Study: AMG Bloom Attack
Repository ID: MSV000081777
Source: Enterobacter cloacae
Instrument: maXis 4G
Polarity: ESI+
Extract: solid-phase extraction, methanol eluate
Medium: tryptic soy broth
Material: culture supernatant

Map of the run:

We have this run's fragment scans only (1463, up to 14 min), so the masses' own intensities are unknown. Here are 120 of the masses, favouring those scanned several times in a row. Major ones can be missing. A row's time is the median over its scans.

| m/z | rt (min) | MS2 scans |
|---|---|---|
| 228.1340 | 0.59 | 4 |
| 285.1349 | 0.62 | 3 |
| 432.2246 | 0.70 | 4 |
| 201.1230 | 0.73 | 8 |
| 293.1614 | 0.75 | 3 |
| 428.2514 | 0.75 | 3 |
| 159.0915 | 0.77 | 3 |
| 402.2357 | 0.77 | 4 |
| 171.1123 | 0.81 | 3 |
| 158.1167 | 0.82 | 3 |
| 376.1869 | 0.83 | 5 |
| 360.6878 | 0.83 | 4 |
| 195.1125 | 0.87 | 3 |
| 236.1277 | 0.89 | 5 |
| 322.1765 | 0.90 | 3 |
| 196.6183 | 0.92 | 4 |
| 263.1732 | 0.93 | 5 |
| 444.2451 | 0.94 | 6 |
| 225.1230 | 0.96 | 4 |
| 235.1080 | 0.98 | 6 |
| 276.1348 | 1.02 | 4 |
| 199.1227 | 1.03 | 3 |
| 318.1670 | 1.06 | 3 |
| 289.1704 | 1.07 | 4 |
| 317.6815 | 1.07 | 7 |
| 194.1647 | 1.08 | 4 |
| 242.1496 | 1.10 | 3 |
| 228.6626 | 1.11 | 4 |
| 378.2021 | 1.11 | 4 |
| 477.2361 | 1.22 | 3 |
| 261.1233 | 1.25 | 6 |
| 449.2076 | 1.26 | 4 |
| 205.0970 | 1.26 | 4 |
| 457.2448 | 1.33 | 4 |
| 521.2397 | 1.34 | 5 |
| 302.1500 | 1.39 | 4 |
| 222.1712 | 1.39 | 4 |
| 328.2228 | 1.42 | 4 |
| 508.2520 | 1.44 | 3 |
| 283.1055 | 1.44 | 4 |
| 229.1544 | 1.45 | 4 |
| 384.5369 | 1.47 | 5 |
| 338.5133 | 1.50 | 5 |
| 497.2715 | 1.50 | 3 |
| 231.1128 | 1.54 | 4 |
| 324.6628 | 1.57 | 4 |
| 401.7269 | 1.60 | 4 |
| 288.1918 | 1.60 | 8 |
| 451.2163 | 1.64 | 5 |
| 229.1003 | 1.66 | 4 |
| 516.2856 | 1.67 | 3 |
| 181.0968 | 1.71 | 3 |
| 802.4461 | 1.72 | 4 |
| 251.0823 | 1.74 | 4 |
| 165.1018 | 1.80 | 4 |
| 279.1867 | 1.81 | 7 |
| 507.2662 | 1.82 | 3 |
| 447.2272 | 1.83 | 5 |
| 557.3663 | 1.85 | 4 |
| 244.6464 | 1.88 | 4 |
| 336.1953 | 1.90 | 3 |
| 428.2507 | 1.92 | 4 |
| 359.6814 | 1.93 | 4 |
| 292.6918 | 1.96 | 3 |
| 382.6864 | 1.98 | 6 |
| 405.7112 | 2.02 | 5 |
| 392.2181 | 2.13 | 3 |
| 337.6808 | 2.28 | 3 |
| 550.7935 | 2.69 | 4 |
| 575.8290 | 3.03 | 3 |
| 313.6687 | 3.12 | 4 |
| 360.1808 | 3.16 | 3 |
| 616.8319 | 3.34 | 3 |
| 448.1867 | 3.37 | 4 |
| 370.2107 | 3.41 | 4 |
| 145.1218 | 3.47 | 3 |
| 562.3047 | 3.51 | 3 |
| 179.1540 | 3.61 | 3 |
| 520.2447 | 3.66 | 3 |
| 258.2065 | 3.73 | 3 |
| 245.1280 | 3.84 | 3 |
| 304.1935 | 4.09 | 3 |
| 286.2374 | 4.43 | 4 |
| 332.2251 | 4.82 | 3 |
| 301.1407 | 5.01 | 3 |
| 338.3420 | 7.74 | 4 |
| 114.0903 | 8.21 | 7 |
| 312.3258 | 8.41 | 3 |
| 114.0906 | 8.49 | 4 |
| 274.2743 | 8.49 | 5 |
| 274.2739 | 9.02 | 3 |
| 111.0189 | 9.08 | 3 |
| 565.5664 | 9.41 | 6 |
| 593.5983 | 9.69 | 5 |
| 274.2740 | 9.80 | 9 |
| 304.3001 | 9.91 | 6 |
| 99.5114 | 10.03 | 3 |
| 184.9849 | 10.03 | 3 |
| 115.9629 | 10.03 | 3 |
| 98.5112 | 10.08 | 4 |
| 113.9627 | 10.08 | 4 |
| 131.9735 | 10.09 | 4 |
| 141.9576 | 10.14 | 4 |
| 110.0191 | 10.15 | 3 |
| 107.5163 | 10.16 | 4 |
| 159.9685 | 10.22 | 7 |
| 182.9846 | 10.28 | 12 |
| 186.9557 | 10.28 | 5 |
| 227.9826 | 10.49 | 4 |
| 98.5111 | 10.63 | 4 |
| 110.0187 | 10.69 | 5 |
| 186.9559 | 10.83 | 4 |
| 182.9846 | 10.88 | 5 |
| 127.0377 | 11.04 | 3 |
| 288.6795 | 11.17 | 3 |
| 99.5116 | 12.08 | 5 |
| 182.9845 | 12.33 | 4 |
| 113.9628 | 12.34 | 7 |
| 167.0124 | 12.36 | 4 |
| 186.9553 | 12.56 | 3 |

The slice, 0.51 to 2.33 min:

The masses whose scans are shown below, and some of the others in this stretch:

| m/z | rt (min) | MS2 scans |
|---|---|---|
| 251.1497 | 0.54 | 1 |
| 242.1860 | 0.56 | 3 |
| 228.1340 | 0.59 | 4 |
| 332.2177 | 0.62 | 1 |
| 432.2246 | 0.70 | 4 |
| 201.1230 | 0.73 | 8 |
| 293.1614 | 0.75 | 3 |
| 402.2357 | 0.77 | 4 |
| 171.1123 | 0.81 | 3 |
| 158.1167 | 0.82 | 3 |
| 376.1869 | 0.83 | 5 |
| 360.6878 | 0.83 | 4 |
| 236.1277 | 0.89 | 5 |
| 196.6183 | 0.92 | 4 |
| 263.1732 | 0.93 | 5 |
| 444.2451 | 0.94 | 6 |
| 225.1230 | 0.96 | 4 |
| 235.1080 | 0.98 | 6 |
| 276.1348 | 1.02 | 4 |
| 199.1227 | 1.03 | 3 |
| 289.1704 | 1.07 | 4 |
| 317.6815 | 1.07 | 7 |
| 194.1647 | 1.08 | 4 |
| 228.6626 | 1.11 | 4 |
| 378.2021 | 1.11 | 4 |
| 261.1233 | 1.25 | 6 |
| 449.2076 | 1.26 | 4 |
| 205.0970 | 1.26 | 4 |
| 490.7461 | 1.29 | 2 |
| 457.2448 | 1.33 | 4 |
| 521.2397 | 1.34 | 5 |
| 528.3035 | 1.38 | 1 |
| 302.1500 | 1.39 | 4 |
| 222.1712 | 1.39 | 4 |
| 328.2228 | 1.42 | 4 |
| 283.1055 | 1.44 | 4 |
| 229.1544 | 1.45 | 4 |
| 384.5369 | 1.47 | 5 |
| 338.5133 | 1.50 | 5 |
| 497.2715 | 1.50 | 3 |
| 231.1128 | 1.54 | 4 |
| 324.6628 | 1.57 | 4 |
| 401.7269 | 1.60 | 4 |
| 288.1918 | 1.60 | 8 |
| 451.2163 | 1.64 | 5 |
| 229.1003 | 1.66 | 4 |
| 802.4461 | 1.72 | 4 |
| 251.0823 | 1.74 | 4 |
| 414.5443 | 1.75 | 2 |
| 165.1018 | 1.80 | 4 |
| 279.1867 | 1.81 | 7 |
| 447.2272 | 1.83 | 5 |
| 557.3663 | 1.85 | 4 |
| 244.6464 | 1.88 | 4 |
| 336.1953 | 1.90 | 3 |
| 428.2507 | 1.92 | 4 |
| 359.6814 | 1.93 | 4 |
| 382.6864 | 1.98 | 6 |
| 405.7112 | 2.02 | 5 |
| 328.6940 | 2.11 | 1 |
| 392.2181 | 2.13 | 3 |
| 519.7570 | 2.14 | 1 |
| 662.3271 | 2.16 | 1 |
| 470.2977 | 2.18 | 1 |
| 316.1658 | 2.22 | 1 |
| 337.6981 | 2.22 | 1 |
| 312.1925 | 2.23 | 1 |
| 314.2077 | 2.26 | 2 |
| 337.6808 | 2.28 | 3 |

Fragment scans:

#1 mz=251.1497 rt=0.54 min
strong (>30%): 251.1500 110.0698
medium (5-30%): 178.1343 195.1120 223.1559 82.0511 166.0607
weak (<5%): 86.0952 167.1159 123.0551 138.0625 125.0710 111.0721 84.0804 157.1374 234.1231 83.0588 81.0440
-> Ion C12H19N4O2+, likely [M+H]+ of C12H18N4O2; structure open. This scan alone may not settle the call. Confidence 0.80.
Structure candidates, most likely first: Cyclo(histidyl-leucyl), CC(C)CC1NC(=O)C(Cc2cnc[nH]2)NC1=O as [M+H]+ 7%; Histidinyl-Leucine, CC(C)CC(NC(=O)C(N)Cc1c[nH]cn1)C(=O)O as [M+H-H2O]+ 5%; other 88%
Peak assignments: 81.0440: C4H5N2+; 84.0804: C5H10N+; 86.0952: C5H12N+; 110.0698: C5H8N3+; 123.0551: C6H7N2O+; 125.0710: C6H9N2O+; 166.0607: C7H8N3O2+ (loss of C5H11N); 195.1120: C10H15N2O2+ (loss of C2H4N2); 234.1231: C12H16N3O2+ (loss of NH3); 251.1500: C12H19N4O2+ precursor

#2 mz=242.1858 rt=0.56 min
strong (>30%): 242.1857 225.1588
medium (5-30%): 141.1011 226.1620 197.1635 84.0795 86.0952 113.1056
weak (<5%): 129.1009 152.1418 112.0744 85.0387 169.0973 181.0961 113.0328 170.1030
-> Ion C12H24N3O2+, likely [M+H]+ of C12H23N3O2; structure open. Confidence 0.74.
Structure candidates for C12H23N3O2 [M+H]+, most likely first: 3-(4-aminobutyl)-6-(2-methylpropyl)piperazine-2,5-dione, CC(C)CC1NC(=O)C(CCCCN)NC1=O 40%; 3-(4-aminobutyl)-6-[(2S)-butan-2-yl]piperazine-2,5-dione, CCC(C)C1NC(=O)C(CCCCN)NC1=O (in silico) 10%; other 50%
Peak assignments: 84.0795: C5H10N+; 86.0952: C5H12N+; 112.0744: C6H10NO+; 129.1009: C6H13N2O+; 141.1011: C7H13N2O+; 152.1418: C10H18N+ (loss of C2H6N2O2); 197.1635: C11H21N2O+ (loss of CH3NO); 225.1588: C12H21N2O2+ (loss of NH3); 242.1857: C12H24N3O2+ precursor

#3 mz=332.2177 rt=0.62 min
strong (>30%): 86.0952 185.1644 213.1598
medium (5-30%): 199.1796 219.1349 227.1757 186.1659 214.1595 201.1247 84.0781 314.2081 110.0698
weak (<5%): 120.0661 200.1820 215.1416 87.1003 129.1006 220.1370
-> Ion C15H30N3O5+, likely [M+H]+ of C15H29N3O5; structure open. This scan alone may not settle the call. Confidence 0.92.
Structure candidates for C15H29N3O5 [M+H]+, most likely first: Ile-Thr-Val, CCC(C)C(N)C(=O)NC(C(=O)NC(C(=O)O)C(C)C)C(C)O 25%; Leu-Thr-Val, CC(C)CC(N)C(=O)NC(C(=O)NC(C(=O)O)C(C)C)C(C)O 16%; other 59%
Peak assignments: 86.0952: C5H12N+; 110.0698: C5H8N3+; 185.1644: C10H21N2O+; 199.1796: C11H23N2O+; 219.1349: C12H17N3O+•

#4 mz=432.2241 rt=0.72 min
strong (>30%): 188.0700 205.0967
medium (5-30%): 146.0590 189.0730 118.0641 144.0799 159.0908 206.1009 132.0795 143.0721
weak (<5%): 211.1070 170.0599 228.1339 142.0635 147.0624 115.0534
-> Tentatively CC(C)CC(NC(=O)C(N)CC(N)=O)C(=O)NC(Cc1c[nH]c2ccccc12)C(=O)O or a related isomer (C21H29N5O5, [M+H]+). Confidence 0.52. Likely class: Polypeptides.
Structure candidates for C21H29N5O5 [M+H]+, most likely first: CC(C)CC(NC(=O)C(N)CC(N)=O)C(=O)NC(Cc1c[nH]c2ccccc12)C(=O)O 23%; CCC(C)C(NC(=O)C(N)CC(N)=O)C(=O)NC(Cc1c[nH]c2ccccc12)C(=O)O 7%; other 70%
Peak assignments: 118.0641: C8H8N+; 132.0795: C9H10N+; 144.0799: C10H10N+; 146.0590: C9H8NO+; 159.0908: C10H11N2+; 188.0700: C11H10NO2+; 205.0967: C11H13N2O2+

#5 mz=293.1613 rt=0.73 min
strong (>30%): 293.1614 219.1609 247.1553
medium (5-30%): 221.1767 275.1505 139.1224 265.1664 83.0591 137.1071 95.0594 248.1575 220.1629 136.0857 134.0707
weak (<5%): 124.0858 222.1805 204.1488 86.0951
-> Mass differences fit H2O to 275.1505, CH2O2 to 247.1553, C2H2O3 to 219.1609. By mass alone: 139.1224 C8H15N2+, 137.1071 C8H13N2+, 136.0857 C7H10N3+, 134.0707 C7H8N3+, 124.0858 C6H10N3+, 95.0594 C5H7N2+.

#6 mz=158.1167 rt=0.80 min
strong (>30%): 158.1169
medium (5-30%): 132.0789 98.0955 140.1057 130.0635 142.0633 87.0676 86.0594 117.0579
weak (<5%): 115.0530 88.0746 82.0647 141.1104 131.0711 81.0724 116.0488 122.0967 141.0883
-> Mass differences fit H2O to 140.1057, C2H4O2 to 98.0955. By mass alone: 98.0955 C6H12N+, 88.0746 C4H10NO+, 86.0594 C4H8NO+, 82.0647 C5H8N+.

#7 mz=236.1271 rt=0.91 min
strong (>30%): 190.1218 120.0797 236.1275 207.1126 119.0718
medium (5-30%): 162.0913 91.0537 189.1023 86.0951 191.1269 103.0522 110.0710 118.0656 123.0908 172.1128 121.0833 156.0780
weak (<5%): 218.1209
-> Ion C13H18NO3+, likely [M+H]+ of C13H17NO3; structure open. Confidence 0.88. Likely class: Carboxylic acids and derivatives. This scan alone may not settle the call.
Structure candidates for C13H17NO3 [M+H]+, most likely first: CC(=O)C(C)NC(Cc1ccccc1)C(=O)O (in silico) 15%; other 85%
Peak assignments: 86.0951: C5H12N+; 91.0537: C7H7+; 119.0718: C8H9N+•; 120.0797: C8H10N+; 162.0913: C10H12NO+ (loss of C3H6O2); 190.1218: C12H16NO+ (loss of CH2O2); 236.1275: C13H18NO3+ precursor

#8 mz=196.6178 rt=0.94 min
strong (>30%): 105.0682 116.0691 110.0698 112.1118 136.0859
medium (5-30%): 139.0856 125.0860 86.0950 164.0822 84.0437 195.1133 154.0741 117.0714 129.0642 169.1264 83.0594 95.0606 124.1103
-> Unassigned.

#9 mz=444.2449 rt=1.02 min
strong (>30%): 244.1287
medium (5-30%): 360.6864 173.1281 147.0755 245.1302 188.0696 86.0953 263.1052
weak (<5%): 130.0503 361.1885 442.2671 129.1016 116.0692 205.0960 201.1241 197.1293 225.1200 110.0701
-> Ion C19H34N5O7+, likely [M+H]+ of C19H33N5O7; structure open. Confidence 0.78.
Peak assignments: 86.0953: C5H12N+; 147.0755: C5H11N2O3+; 173.1281: C8H17N2O2+; 188.0696: C11H10NO2+; 244.1287: C10H18N3O4+

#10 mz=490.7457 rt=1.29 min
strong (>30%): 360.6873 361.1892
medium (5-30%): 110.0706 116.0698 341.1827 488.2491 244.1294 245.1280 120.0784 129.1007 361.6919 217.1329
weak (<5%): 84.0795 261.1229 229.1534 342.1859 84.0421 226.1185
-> By mass alone: 116.0698 C5H10NO2+, 110.0706 C5H8N3+.

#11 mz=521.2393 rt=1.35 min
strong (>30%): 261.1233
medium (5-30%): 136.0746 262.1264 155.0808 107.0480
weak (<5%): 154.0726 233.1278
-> Composition C28H33N4O6+; not identified further.

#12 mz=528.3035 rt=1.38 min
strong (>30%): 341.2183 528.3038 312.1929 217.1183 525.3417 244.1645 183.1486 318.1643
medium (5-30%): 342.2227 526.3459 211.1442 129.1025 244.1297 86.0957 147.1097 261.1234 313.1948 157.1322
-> By mass alone: 157.1322 C8H17N2O+, 86.0957 C5H12N+.

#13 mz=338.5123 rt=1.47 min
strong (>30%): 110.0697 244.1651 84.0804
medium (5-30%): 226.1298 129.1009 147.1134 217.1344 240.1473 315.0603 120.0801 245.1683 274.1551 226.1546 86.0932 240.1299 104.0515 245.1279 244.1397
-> By mass alone: 120.0801 C8H10N+, 84.0804 C5H10N+. Often a marker: 120.0801 (phenylalanine immonium), 84.0804 (lysine or pipecolate immonium); isomers are possible.

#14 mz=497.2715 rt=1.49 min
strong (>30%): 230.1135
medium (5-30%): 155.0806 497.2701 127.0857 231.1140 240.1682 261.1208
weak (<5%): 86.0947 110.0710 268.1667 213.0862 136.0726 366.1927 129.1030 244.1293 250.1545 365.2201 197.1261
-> Tentatively CCC(C)C(NC(=O)C1CCCN1C(=O)CN)C(=O)N1CCCC1C(=O)NC(CC(N)=O)C(=O)O or a related isomer (C22H36N6O7, [M+H]+). Confidence 0.52. Likely class: Polypeptides.
Peak assignments: 110.0710: C5H8N3+; 127.0857: C6H11N2O+; 155.0806: C7H11N2O2+; 497.2701: C22H37N6O7+ precursor

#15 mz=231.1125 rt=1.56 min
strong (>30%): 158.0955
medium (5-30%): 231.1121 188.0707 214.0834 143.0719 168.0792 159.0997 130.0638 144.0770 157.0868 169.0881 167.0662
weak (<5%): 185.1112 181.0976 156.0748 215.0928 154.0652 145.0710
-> [M+H]+ of C13H14N2O2; best candidate, uncertain: Tetrahydroharman-3-carboxylic acid, CC1NC(C(=O)O)Cc2c1[nH]c1ccccc21. Confidence 0.68. Likely class: Harmala alkaloids. This scan alone may not settle the call.
Structure candidates for C13H14N2O2 [M+H]+, most likely first: Tetrahydroharman-3-carboxylic acid, CC1NC(C(=O)O)Cc2c1[nH]c1ccccc21 68%; CC1c2c([nH]c3ccccc23)CNC1C(=O)O 3%; other 29%
Peak assignments: 130.0638: C9H8N+; 143.0719: C10H9N+•; 154.0652: C11H8N+ (loss of C2H7NO2); 158.0955: C11H12N+ (loss of C2H3NO2); 168.0792: C12H10N+ (loss of CH5NO2); 231.1121: C13H15N2O2+ precursor

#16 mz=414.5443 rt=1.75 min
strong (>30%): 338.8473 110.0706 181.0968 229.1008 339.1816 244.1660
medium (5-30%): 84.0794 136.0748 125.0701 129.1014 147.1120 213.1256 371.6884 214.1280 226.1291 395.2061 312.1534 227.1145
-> By mass alone: 147.1120 C6H15N2O2+, 136.0748 C8H10NO+, 129.1014 C6H13N2O+, 125.0701 C6H9N2O+, 110.0706 C5H8N3+. Often a marker: 136.0748 (tyrosine immonium), 110.0706 (histidine immonium); isomers are possible.

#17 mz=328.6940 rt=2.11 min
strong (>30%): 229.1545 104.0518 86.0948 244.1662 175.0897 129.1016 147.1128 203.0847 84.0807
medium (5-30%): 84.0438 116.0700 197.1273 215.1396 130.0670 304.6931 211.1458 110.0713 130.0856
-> By mass alone: 116.0700 C5H10NO2+, 84.0807 C5H10N+, 84.0438 C4H6NO+. Often a marker: 84.0807 (lysine or pipecolate immonium), 84.0438 (glutamate or glutamine fragment); isomers are possible.

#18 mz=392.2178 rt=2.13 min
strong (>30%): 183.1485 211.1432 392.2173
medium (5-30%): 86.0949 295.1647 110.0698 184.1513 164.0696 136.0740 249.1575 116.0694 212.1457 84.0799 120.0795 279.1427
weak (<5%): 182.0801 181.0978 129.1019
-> Tentatively Pro-Leu-Tyr, CC(C)CC(NC(=O)C1CCCN1)C(=O)NC(Cc1ccc(O)cc1)C(=O)O or a related isomer (C20H29N3O5, [M+H]+). Confidence 0.51.
Structure candidates for C20H29N3O5 [M+H]+, most likely first: Pro-Leu-Tyr, CC(C)CC(NC(=O)C1CCCN1)C(=O)NC(Cc1ccc(O)cc1)C(=O)O 13%; Pro-Ile-Tyr, CCC(C)C(NC(=O)C1CCCN1)C(=O)NC(Cc1ccc(O)cc1)C(=O)O 7%; other 80%
Peak assignments: 84.0799: C5H10N+; 110.0698: C5H8N3+; 116.0694: C5H10NO2+; 120.0795: C8H10N+; 136.0740: C8H10NO+; 164.0696: C9H10NO2+; 182.0801: C9H12NO3+; 183.1485: C10H19N2O+; 211.1432: C11H19N2O2+; 249.1575: C14H21N2O2+; 295.1647: C15H23N2O4+ (loss of C5H7NO); 392.2173: C20H30N3O5+ precursor

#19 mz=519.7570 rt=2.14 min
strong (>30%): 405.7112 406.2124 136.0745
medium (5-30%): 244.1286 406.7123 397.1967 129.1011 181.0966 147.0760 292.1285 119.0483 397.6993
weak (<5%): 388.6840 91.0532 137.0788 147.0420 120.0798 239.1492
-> By mass alone: 147.0760 C5H11N2O3+, 136.0745 C8H10NO+. Often a marker: 136.0745 (tyrosine immonium); isomers are possible.

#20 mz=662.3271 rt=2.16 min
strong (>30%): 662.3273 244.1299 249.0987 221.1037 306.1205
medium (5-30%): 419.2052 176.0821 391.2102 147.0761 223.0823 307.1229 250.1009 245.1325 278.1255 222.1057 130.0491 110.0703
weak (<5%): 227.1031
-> By mass alone: 147.0761 C5H11N2O3+, 130.0491 C5H8NO3+, 110.0703 C5H8N3+.

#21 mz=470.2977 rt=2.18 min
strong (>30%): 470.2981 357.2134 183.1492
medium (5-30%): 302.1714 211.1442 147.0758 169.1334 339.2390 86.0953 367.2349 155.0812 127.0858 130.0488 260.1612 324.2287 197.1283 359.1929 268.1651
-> By mass alone: 155.0812 C7H11N2O2+, 147.0758 C5H11N2O3+, 130.0488 C5H8NO3+, 127.0858 C6H11N2O+.

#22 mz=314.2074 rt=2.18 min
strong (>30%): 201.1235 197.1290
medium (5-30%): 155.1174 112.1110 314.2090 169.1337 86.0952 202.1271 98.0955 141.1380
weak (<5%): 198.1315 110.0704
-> Composition C15H28N3O4+; not identified further. This scan alone may not settle the call.

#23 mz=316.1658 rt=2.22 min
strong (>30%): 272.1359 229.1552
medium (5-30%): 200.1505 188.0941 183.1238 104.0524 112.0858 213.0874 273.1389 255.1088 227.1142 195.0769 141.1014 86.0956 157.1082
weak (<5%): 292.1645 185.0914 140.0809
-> By mass alone: 141.1014 C7H13N2O+, 112.0858 C5H10N3+, 86.0956 C5H12N+.

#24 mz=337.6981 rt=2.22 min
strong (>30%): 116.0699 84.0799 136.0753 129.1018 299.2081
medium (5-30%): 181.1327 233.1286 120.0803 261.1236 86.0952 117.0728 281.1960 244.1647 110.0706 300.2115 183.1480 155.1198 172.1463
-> By mass alone: 136.0753 C8H10NO+, 129.1018 C6H13N2O+, 120.0803 C8H10N+, 116.0699 C5H10NO2+, 110.0706 C5H8N3+, 84.0799 C5H10N+. Often a marker: 136.0753 (tyrosine immonium), 84.0799 (lysine or pipecolate immonium); isomers are possible.

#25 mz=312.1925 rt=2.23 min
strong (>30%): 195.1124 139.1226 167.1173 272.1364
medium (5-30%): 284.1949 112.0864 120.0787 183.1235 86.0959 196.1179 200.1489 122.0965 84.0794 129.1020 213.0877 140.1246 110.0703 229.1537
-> By mass alone: 167.1173 C9H15N2O+, 139.1226 C8H15N2+, 129.1020 C6H13N2O+, 112.0864 C5H10N3+, 110.0703 C5H8N3+, 86.0959 C5H12N+.

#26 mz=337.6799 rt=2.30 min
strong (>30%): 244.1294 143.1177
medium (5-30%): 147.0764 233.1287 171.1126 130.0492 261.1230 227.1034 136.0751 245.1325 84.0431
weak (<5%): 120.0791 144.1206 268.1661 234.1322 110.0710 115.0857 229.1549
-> By mass alone: 136.0751 C8H10NO+, 130.0492 C5H8NO3+.

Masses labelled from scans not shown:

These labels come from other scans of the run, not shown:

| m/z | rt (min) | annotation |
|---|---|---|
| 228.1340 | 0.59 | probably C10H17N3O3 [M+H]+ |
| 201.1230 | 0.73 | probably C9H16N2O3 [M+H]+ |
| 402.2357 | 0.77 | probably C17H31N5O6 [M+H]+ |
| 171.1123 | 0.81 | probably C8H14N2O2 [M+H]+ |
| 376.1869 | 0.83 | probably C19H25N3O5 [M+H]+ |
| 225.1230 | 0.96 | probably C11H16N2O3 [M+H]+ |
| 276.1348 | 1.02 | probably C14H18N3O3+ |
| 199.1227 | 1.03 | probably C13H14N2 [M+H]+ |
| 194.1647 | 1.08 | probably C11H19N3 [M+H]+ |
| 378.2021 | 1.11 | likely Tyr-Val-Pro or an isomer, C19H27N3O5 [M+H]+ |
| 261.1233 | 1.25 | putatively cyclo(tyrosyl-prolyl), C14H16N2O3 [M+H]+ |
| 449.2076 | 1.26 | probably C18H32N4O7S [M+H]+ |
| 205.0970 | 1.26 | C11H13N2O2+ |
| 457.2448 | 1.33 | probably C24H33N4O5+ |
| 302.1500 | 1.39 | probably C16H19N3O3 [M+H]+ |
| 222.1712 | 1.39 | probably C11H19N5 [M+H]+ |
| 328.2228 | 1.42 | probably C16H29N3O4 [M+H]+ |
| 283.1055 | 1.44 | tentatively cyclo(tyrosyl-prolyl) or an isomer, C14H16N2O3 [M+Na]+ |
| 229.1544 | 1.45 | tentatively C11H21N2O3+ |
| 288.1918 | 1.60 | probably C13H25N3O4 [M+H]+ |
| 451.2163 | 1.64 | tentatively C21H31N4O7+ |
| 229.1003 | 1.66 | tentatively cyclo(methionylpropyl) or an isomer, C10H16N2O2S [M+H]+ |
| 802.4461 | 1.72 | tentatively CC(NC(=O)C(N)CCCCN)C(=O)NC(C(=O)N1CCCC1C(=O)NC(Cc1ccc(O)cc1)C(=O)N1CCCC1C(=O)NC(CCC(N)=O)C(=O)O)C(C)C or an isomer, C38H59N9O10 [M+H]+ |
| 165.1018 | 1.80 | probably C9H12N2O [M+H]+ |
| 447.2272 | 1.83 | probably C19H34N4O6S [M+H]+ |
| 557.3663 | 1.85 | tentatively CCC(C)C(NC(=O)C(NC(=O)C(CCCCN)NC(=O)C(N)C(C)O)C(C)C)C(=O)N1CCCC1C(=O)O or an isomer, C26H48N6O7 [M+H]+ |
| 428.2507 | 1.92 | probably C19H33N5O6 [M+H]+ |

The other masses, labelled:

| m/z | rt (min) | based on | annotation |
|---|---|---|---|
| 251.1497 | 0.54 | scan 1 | probably C12H18N4O2 [M+H]+ |
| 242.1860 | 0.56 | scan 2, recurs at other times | probably C12H23N3O2 [M+H]+ (perhaps background, or a peak's tail) |
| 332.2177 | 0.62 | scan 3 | probably C15H29N3O5 [M+H]+ |
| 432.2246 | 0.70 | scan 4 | tentatively CC(C)CC(NC(=O)C(N)CC(N)=O)C(=O)NC(Cc1c[nH]c2ccccc12)C(=O)O or an isomer, C21H29N5O5 [M+H]+ |
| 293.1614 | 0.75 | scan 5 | unknown |
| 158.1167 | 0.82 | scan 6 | unknown |
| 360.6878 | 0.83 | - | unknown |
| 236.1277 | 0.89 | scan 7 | probably C13H17NO3 [M+H]+ |
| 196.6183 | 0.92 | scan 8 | unknown |
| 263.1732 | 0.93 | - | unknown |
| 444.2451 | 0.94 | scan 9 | probably C19H33N5O7 [M+H]+ |
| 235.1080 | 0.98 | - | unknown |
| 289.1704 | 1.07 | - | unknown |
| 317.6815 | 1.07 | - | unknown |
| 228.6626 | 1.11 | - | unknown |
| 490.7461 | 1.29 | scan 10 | unknown |
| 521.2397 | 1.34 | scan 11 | probably C28H33N4O6+ |
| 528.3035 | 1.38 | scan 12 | unknown |
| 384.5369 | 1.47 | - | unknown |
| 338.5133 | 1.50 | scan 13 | unknown |
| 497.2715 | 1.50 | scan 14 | tentatively CCC(C)C(NC(=O)C1CCCN1C(=O)CN)C(=O)N1CCCC1C(=O)NC(CC(N)=O)C(=O)O or an isomer, C22H36N6O7 [M+H]+ |
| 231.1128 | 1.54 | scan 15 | tentatively Tetrahydroharman-3-carboxylic acid, C13H14N2O2 [M+H]+ |
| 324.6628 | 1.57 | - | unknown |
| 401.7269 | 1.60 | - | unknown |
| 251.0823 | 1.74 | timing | probably [M+Na]+ of the molecule that gives 229.1003 (tentatively cyclo(methionylpropyl) or an isomer) |
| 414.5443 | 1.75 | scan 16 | unknown |
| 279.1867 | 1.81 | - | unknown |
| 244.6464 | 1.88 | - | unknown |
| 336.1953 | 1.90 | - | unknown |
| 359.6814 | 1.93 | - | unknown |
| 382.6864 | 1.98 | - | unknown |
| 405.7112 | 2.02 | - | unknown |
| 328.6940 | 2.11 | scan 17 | unknown |
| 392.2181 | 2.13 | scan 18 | tentatively Pro-Leu-Tyr or an isomer, C20H29N3O5 [M+H]+ |
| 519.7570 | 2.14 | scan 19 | unknown |
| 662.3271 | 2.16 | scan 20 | unknown |
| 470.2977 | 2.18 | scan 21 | unknown |
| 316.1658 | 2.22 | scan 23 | unknown |
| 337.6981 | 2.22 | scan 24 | unknown |
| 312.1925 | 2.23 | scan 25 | unknown |
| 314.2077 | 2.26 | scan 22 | probably C15H28N3O4+ |
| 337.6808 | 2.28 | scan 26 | unknown |

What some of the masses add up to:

- At 1.66 min, 2 masses probably come from one molecule, tentatively cyclo(methionylpropyl) or an isomer (C10H16N2O2S): 229.1003 [M+H]+ and 251.0823 [M+Na]+.